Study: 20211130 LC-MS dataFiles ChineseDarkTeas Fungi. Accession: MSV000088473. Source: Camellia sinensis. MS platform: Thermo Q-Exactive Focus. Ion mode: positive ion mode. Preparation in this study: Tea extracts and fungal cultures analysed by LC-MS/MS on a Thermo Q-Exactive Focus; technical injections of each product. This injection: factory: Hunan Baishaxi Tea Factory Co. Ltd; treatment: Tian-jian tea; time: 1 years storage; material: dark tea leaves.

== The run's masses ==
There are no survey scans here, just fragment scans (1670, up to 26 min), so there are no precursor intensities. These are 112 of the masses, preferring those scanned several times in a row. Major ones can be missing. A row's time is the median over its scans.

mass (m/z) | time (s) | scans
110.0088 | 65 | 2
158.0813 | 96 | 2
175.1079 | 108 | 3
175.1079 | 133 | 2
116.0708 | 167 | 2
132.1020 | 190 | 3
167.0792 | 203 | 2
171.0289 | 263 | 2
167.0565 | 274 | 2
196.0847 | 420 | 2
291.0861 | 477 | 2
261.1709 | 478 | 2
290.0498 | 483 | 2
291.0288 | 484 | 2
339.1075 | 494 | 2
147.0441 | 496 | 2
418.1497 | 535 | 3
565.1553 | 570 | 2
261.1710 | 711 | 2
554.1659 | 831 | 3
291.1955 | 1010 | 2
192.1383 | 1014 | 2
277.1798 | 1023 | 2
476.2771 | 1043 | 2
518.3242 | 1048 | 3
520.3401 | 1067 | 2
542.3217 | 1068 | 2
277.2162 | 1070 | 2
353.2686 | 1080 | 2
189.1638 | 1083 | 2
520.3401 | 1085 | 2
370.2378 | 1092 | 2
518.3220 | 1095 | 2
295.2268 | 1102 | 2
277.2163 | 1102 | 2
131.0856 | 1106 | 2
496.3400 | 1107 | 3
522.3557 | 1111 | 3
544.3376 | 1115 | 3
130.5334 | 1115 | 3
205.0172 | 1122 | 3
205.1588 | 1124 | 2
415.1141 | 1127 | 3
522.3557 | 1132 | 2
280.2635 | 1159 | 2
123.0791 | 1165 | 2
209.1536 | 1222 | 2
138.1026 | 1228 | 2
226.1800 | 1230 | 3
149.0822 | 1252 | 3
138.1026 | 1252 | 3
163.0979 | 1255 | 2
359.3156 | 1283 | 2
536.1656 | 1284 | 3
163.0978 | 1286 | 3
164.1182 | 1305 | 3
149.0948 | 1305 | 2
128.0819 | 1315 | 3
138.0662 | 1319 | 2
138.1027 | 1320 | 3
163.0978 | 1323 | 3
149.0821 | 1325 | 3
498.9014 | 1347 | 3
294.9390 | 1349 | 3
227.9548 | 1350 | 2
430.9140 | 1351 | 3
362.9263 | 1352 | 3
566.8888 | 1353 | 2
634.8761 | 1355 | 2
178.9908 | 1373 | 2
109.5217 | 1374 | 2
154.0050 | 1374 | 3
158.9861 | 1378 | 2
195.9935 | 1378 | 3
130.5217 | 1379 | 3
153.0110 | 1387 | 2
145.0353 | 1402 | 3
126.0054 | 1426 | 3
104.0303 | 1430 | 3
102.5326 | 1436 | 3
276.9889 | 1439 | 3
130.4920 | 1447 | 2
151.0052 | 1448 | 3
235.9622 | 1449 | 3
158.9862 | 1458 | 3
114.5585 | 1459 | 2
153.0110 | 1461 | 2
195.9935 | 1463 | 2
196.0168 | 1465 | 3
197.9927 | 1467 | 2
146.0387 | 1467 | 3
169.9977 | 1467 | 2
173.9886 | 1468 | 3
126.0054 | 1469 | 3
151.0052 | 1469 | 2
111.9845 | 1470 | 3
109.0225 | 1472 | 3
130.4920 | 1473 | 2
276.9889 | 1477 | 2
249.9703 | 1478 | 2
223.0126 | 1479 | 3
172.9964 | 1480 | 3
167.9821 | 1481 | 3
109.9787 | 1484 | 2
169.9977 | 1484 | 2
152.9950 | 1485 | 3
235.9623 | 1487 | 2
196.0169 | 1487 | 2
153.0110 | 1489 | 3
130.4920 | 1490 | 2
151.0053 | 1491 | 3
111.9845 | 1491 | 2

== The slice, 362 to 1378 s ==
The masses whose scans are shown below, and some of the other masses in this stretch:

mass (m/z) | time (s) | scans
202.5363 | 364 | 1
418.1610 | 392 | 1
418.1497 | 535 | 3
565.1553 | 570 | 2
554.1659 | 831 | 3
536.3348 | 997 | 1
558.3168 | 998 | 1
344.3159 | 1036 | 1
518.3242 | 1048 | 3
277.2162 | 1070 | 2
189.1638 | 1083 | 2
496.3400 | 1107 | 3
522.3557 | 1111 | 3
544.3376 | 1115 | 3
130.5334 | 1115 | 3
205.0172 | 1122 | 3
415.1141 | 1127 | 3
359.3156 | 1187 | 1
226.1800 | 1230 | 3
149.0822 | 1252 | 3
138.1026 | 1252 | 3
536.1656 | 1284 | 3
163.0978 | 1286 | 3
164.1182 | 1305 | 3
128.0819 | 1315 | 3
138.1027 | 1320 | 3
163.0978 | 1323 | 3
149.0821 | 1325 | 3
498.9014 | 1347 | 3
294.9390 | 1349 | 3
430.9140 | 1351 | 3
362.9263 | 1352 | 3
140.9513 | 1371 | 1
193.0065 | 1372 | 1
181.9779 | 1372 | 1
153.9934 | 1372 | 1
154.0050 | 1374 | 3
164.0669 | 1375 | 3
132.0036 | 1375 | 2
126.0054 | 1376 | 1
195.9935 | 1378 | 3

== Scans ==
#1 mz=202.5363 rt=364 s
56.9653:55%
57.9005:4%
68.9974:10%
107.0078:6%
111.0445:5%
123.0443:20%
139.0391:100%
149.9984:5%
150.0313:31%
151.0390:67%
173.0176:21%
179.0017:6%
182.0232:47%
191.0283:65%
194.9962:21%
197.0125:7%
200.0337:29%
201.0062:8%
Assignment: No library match. No confident formula.

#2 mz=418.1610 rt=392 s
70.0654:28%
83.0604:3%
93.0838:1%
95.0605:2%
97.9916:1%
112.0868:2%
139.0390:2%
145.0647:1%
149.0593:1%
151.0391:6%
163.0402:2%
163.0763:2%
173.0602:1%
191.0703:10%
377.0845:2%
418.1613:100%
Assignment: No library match. No confident formula. Small ions: 139.0390 C7H7O3+, 112.0868 C5H10N3+, 95.0605 C5H7N2+, 83.0604 C4H7N2+, 70.0654 C4H8N+. Commonly read as 70.0654 (proline immonium), though other structures fit.

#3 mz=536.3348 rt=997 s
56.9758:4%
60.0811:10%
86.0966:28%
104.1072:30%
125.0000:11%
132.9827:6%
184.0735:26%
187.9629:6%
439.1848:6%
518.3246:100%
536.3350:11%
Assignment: A weak lead: LPC 18:2;O, C26H50NO8P, [M+H]+. Confidence 0.89.
Annotated peaks:
  536.3350 C26H51NO8P+ precursor
  518.3246 C26H49NO7P+
  184.0735 C5H15NO4P+
  125.0000 C2H6O4P+
  104.1072 C5H14NO+
  86.0966 C5H12N+
  60.0811 C3H10N+

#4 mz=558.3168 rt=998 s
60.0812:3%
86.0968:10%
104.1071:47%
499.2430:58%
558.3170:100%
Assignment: Appears at about the same time as scan 3, and together they fit one molecule, C26H50NO8P, as [M+H]+ there and [M+Na]+ here. The ion is then C26H50NNaO8P+.
Annotated peaks:
  558.3170 C26H50NNaO8P+ precursor
  499.2430 C23H41NaO8P+
  104.1071 C5H14NO+
  86.0968 C5H12N+
  60.0812 C3H10N+

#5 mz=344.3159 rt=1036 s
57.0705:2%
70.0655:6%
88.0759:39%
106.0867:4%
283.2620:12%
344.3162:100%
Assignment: Tentatively N,N-bis(2-hydroxyethyl)hexadecanamide, CCCCCCCCCCCCCCCC(=O)N(CCO)CCO or a related isomer (C20H41NO3, [M+H]+). Confidence 0.66.
Annotated peaks:
  344.3162 C20H42NO3+ precursor
  106.0867 C4H12NO2+
  88.0759 C4H10NO+
  70.0655 C4H8N+
  57.0705 C4H9+

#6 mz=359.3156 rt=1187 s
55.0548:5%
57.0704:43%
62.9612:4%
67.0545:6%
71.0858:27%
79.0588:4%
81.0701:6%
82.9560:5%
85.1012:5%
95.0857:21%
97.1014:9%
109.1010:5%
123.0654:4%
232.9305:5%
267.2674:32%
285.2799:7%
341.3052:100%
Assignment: Probably MG 18:0, C21H42O4, as [M+H]+. Confidence 0.74.
Annotated peaks:
  341.3052 C21H41O3+
  285.2799 C18H37O2+
  123.0654 C4H11O4+
  109.1010 C8H13+
  97.1014 C7H13+
  95.0857 C7H11+
  85.1012 C6H13+
  81.0701 C6H9+
  71.0858 C5H11+
  67.0545 C5H7+
  57.0704 C4H9+
  55.0548 C4H7+

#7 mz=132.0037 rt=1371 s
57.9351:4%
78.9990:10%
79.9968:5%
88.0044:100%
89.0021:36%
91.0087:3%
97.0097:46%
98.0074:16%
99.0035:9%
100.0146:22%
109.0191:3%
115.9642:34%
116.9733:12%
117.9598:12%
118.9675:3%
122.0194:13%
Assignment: Reads as salt cluster ion (C3H4NO2Na2+). A better scan would help confirm this. Confidence 0.60.

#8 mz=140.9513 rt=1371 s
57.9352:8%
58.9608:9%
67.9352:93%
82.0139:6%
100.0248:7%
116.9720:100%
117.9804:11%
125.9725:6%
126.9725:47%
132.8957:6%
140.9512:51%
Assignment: Reads as inorganic or metal-containing ion. Confidence 0.80.

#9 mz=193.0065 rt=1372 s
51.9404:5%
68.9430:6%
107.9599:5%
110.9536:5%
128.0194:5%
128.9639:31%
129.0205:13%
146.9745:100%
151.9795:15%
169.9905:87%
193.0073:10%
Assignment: Reads as inorganic or metal-containing ion. Confidence 0.80.

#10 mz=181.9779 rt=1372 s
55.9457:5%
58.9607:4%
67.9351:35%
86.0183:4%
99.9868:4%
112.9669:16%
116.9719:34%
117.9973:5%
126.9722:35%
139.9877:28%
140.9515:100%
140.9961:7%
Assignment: Reads as inorganic or metal-containing ion. Confidence 0.80.

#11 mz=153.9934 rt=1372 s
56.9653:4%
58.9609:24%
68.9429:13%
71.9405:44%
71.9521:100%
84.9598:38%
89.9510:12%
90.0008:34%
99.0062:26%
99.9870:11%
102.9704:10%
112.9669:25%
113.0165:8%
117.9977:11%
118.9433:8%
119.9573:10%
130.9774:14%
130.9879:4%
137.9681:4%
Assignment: Reads as inorganic or metal-containing ion. Confidence 0.80.

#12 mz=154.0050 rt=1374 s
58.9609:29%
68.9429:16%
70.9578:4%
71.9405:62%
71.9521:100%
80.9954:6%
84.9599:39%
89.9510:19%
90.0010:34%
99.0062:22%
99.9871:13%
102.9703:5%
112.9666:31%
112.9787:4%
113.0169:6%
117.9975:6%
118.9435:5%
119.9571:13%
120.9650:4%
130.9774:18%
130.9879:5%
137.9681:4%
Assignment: Reads as inorganic or metal-containing ion. Confidence 0.80.

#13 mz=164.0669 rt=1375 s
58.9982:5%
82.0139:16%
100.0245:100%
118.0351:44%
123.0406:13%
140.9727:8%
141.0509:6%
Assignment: Reads as magnesium adduct ion (MgC6H10N3O+). Confidence 0.56.

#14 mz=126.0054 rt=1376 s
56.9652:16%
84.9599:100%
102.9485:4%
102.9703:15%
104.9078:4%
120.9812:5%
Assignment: Reads as inorganic or metal-containing ion. Confidence 0.80.

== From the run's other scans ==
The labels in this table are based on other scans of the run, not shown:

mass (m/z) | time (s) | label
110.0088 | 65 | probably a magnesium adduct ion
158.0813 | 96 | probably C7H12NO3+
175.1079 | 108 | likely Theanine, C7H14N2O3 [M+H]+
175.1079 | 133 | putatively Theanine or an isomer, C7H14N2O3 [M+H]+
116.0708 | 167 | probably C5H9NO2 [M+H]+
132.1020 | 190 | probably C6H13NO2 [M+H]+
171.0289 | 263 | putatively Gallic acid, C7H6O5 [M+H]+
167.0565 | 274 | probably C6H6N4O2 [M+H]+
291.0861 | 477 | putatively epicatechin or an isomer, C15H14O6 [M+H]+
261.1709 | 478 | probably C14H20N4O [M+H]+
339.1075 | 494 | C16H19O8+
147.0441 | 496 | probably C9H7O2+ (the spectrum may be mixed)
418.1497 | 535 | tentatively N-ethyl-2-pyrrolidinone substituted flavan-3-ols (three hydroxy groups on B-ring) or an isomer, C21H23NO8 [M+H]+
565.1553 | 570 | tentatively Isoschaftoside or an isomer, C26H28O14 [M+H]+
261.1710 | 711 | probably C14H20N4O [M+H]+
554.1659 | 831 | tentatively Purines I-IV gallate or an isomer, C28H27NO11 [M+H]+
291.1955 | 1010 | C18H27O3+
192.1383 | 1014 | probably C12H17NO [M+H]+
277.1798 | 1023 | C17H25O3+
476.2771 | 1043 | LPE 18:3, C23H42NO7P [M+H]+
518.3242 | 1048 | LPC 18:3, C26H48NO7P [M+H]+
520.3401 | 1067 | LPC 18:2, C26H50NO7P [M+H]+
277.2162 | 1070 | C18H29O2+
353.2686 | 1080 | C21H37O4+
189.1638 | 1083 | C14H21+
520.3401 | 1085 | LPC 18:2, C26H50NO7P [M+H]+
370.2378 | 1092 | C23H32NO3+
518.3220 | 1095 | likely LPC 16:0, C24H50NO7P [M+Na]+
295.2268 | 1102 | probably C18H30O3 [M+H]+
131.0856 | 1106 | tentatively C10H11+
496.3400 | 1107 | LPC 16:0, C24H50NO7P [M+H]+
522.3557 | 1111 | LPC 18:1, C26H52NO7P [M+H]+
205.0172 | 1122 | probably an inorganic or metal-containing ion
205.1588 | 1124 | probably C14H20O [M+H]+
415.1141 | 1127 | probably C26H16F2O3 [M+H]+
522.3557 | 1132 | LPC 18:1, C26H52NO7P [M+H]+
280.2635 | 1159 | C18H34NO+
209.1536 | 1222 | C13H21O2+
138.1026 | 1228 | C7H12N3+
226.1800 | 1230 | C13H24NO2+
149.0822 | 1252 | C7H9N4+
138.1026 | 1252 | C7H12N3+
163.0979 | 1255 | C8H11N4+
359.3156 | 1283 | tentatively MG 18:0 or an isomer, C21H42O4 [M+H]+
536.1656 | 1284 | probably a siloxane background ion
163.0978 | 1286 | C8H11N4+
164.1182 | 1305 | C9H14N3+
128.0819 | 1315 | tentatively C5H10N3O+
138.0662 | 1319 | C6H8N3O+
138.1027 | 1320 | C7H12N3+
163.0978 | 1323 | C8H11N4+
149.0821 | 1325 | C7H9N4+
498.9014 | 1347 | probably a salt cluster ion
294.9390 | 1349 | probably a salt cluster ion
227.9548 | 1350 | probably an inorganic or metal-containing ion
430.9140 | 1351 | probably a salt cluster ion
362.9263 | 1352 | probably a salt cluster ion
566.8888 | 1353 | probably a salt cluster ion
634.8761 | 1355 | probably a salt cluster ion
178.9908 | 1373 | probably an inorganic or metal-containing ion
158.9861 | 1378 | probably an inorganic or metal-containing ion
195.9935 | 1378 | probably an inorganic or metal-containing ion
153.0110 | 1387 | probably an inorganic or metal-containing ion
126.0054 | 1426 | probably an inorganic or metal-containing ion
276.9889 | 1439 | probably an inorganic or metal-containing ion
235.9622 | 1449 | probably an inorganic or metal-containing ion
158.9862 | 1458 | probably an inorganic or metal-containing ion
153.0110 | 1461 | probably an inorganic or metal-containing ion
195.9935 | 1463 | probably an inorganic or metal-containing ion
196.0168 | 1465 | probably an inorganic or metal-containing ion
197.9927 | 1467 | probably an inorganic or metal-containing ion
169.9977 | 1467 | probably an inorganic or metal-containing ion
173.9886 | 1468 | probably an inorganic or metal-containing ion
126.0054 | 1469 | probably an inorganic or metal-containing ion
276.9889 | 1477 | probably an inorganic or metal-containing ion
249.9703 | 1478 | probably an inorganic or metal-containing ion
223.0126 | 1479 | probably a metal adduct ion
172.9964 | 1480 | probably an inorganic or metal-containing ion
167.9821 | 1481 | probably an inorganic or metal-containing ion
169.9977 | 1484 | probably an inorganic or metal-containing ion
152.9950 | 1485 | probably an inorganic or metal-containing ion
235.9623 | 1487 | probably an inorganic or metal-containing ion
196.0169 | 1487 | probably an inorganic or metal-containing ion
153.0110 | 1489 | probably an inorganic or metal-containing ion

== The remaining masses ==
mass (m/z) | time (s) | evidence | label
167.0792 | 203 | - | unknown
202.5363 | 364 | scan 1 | unknown
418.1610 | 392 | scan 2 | unknown
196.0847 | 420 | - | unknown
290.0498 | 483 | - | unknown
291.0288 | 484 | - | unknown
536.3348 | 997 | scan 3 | tentatively LPC 18:2;O, C26H50NO8P [M+H]+
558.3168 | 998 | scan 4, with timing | probably [M+Na]+ of the molecule that gives 536.3348 (tentatively LPC 18:2;O)
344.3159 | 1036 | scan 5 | tentatively N,N-bis(2-hydroxyethyl)hexadecanamide or an isomer, C20H41NO3 [M+H]+, usually a lab contaminant
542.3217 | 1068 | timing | probably [M+Na]+ of the molecule that gives 520.3401 (LPC 18:2)
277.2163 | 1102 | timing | probably [M+H-H2O]+ of the molecule that gives 295.2268 (C18H30O3)
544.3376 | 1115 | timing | probably [M+Na]+ of the molecule that gives 522.3557 (LPC 18:1)
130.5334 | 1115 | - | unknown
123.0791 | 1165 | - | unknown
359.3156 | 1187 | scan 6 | likely MG 18:0, C21H42O4 [M+H]+
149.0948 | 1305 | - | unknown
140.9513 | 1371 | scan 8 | probably an inorganic or metal-containing ion
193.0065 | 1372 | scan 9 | probably an inorganic or metal-containing ion
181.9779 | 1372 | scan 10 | probably an inorganic or metal-containing ion
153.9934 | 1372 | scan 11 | probably an inorganic or metal-containing ion
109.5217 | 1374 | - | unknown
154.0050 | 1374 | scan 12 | probably an inorganic or metal-containing ion
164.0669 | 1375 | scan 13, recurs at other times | probably a magnesium adduct ion (perhaps background, or a peak's tail)
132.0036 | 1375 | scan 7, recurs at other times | probably a salt cluster ion (perhaps background, or a peak's tail)
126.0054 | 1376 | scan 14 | probably an inorganic or metal-containing ion
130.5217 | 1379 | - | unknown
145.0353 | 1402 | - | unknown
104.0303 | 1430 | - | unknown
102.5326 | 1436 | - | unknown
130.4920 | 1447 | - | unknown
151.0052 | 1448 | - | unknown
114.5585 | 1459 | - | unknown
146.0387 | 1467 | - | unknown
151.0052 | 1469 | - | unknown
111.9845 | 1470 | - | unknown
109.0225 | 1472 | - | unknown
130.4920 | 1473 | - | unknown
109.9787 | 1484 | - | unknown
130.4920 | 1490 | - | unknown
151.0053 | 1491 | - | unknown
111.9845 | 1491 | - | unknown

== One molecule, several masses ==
- At 997 s, 2 masses probably come from one molecule, tentatively LPC 18:2;O (C26H50NO8P): 536.3348 [M+H]+ and 558.3168 [M+Na]+.
- At 1067 s, 2 masses probably come from one molecule, LPC 18:2 (C26H50NO7P): 520.3401 [M+H]+ and 542.3217 [M+Na]+.
- At 1102 s, 2 masses probably come from one molecule, C18H30O3: 295.2268 [M+H]+ and 277.2163 [M+H-H2O]+.
- At 1111 s, 2 masses probably come from one molecule, LPC 18:1 (C26H52NO7P): 522.3557 [M+H]+ and 544.3376 [M+Na]+.